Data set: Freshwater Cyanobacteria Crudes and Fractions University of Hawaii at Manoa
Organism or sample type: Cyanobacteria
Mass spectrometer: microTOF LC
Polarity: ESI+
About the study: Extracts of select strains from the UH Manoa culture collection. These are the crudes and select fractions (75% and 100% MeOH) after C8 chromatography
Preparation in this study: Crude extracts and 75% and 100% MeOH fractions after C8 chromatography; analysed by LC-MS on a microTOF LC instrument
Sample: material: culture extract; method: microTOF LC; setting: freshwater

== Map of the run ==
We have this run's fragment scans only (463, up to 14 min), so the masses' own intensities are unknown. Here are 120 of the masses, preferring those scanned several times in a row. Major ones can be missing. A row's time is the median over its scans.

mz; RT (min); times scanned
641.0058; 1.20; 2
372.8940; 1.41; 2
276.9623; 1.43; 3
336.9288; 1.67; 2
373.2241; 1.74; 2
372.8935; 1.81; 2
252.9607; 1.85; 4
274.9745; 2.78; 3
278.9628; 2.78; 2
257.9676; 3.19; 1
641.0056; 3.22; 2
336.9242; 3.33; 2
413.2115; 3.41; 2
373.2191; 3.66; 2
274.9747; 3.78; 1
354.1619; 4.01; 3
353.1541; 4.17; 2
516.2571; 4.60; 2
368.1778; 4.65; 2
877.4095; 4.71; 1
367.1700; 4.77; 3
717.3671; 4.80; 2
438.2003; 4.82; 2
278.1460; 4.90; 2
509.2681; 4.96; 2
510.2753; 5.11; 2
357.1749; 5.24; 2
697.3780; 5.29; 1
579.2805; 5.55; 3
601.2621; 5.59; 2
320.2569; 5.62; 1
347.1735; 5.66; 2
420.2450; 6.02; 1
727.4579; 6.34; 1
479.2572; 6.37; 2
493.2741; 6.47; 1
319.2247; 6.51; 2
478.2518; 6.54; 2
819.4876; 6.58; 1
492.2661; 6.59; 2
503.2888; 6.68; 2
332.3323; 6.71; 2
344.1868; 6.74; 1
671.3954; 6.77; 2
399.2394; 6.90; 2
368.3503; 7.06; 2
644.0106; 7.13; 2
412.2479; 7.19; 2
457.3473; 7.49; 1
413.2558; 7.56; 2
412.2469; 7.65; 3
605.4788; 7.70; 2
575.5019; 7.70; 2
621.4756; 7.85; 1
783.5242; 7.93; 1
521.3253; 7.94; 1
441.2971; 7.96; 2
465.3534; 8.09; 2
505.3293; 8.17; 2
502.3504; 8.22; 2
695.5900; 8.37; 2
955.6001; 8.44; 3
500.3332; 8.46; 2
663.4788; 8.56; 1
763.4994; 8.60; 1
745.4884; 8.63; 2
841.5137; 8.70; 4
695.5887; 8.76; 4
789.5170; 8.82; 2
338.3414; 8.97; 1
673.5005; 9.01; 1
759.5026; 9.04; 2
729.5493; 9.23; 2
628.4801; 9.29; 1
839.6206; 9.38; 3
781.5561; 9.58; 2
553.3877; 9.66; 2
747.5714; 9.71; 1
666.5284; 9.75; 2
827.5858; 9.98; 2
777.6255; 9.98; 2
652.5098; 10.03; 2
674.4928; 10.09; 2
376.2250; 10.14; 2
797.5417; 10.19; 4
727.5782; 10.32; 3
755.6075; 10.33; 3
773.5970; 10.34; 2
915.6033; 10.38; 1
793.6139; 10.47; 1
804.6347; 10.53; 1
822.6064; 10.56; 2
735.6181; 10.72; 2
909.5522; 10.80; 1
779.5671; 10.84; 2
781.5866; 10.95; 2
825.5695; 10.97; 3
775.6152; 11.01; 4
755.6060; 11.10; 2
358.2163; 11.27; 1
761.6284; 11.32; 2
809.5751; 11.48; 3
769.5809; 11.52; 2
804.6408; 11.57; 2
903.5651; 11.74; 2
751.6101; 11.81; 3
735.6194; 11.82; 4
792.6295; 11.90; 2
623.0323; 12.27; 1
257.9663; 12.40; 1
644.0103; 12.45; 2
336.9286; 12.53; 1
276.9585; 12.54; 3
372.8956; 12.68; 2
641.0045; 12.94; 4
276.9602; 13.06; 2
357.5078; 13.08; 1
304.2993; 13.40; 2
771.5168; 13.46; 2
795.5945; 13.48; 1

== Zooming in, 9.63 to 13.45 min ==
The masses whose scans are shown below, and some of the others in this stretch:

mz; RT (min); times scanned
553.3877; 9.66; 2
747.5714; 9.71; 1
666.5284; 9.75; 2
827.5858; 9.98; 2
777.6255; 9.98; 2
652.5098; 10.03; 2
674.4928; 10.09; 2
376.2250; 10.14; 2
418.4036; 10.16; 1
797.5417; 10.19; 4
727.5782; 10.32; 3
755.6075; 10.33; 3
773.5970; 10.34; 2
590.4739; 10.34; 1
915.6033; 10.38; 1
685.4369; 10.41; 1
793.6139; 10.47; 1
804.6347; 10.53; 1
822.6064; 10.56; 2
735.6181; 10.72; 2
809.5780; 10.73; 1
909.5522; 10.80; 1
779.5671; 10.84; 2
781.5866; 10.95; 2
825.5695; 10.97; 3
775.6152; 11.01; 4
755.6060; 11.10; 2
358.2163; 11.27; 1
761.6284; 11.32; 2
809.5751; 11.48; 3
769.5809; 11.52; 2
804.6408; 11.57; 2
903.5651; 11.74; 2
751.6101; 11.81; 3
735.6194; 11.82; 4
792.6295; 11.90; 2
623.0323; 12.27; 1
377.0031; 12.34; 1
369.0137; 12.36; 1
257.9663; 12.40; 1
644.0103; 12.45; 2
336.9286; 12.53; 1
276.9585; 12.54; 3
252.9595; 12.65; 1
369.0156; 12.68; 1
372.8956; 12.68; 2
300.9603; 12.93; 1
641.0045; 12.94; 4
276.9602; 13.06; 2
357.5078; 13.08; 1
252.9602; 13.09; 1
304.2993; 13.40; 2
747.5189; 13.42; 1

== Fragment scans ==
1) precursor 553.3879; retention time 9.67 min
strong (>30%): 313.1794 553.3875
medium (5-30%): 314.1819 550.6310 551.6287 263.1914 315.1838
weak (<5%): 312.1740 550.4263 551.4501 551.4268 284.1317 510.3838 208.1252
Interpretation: Ion formula probably C30H58NaO5S+.

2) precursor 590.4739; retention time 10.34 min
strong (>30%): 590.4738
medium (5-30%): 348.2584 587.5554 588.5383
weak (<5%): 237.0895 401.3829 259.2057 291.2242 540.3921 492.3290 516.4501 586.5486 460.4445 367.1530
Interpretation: Ion formula probably C34H65NNaO5+. Another ion of the same compound would help confirm this.

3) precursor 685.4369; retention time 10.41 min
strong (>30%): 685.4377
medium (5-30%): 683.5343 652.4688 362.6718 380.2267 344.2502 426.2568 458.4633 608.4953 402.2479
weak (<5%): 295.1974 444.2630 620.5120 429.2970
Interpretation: Composition C42H63NaO4P+; not identified further. Another ion of the same compound would help confirm this.

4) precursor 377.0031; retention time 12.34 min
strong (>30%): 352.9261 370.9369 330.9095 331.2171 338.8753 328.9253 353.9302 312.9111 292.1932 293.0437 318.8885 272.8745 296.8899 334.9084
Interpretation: Likely inorganic or metal-containing ion. (p = 0.65)

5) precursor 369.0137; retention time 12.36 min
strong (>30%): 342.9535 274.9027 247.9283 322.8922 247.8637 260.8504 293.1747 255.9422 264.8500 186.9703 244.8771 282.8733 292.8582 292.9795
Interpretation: Likely inorganic or metal-containing ion. (p = 0.65)

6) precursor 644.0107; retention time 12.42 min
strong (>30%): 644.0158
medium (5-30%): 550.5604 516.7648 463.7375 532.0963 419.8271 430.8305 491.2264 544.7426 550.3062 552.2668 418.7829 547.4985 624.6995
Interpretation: Likely inorganic or metal-containing ion. (p = 0.65)

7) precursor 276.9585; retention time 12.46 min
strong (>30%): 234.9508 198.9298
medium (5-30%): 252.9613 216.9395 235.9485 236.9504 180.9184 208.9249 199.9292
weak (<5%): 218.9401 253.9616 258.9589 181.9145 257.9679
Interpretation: Likely inorganic or metal-containing ion. (p = 0.80)

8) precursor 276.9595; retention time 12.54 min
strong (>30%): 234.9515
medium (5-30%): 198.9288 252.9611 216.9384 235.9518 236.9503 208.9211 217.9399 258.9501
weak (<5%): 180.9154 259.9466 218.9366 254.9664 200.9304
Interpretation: Likely inorganic or metal-containing ion. (p = 0.80)

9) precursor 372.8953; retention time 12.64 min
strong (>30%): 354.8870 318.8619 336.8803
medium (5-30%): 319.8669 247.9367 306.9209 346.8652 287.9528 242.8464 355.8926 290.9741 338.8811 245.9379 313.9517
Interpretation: Likely inorganic or metal-containing ion. (p = 0.65)

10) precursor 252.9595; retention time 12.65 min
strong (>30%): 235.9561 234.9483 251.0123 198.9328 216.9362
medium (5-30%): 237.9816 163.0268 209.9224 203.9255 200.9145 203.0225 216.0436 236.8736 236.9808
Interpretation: Likely inorganic or metal-containing ion. (p = 0.65)

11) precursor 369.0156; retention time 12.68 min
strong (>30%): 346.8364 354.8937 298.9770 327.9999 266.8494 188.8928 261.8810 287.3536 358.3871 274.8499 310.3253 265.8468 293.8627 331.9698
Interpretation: Likely inorganic or metal-containing ion. (p = 0.65)

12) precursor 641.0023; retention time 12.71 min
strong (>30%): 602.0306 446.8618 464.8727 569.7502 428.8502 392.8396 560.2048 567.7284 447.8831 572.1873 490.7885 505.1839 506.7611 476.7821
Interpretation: Likely inorganic or metal-containing ion. (p = 0.65)

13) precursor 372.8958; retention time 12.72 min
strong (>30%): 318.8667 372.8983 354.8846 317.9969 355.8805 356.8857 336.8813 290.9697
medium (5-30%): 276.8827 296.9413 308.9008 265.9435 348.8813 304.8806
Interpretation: Likely inorganic or metal-containing ion. (p = 0.65)

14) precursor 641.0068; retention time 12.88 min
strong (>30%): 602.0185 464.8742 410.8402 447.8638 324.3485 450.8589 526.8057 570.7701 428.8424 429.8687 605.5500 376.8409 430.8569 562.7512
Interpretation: Likely inorganic or metal-containing ion. (p = 0.65)

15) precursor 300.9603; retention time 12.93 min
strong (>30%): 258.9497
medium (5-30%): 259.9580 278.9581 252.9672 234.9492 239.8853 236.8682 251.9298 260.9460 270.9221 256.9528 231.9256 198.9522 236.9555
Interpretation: Likely inorganic or metal-containing ion. (p = 0.65)

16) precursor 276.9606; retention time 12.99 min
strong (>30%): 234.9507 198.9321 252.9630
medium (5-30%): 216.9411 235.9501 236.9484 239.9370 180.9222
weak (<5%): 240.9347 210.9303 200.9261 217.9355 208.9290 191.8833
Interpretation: Likely inorganic or metal-containing ion. (p = 0.80)

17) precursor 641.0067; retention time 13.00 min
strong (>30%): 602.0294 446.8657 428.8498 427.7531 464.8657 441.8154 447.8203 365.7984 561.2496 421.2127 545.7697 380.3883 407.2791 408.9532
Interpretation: Likely inorganic or metal-containing ion. (p = 0.65)

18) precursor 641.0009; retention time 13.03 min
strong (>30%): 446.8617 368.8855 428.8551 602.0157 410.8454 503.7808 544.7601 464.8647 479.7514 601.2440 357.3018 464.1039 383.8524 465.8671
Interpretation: Likely inorganic or metal-containing ion. (p = 0.65)

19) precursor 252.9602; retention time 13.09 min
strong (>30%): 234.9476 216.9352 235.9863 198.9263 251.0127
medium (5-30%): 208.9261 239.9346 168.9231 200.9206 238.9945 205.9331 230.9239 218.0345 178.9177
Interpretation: Likely inorganic or metal-containing ion. (p = 0.65)

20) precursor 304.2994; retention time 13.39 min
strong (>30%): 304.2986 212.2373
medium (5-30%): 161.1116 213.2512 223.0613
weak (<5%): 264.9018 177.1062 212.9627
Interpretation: Ion formula probably C21H38N+. (p = 0.88). Likely class: Benzene and substituted derivatives.
Peak assignments:
  304.2986 C21H38N+ (precursor)
  212.2373 C14H30N+ (loss of C7H8)

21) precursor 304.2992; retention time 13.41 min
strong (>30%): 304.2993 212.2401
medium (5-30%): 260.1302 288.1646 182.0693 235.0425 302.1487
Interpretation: Ion formula probably C21H38N+.

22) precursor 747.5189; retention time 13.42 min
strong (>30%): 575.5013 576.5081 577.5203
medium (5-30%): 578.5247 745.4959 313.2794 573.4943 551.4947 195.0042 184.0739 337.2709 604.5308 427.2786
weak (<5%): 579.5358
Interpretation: Composition C40H76O10P+; not identified further.

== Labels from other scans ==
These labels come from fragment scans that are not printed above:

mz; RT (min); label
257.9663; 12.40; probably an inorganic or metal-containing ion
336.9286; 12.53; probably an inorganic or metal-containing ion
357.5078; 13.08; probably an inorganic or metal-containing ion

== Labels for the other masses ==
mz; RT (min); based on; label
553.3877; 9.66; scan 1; tentatively C30H58NaO5S+
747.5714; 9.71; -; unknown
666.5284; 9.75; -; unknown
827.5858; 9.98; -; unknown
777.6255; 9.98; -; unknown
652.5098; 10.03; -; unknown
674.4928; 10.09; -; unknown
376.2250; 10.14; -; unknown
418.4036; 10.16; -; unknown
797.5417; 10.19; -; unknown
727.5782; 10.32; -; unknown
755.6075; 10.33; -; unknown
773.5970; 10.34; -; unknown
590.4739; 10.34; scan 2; tentatively C34H65NNaO5+
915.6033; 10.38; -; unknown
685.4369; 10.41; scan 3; probably C42H63NaO4P+
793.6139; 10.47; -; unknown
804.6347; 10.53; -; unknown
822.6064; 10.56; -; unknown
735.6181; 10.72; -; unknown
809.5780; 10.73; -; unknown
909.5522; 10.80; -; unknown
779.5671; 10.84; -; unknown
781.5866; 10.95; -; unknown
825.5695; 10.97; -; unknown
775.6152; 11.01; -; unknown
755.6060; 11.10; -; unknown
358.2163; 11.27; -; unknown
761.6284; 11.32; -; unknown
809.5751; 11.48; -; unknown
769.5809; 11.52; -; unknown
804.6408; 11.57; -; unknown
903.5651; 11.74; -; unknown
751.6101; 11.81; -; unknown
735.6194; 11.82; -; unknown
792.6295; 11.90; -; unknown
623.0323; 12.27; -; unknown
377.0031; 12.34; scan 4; probably an inorganic or metal-containing ion
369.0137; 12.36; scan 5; probably an inorganic or metal-containing ion
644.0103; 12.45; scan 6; probably an inorganic or metal-containing ion
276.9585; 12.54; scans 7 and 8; probably an inorganic or metal-containing ion
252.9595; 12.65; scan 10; probably an inorganic or metal-containing ion
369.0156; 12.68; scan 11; probably an inorganic or metal-containing ion
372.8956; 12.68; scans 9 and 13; probably an inorganic or metal-containing ion
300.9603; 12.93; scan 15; probably an inorganic or metal-containing ion
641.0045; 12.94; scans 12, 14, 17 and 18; probably an inorganic or metal-containing ion
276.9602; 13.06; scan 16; probably an inorganic or metal-containing ion
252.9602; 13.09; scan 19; probably an inorganic or metal-containing ion
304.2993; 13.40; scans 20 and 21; tentatively C21H38N+
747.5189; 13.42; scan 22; probably C40H76O10P+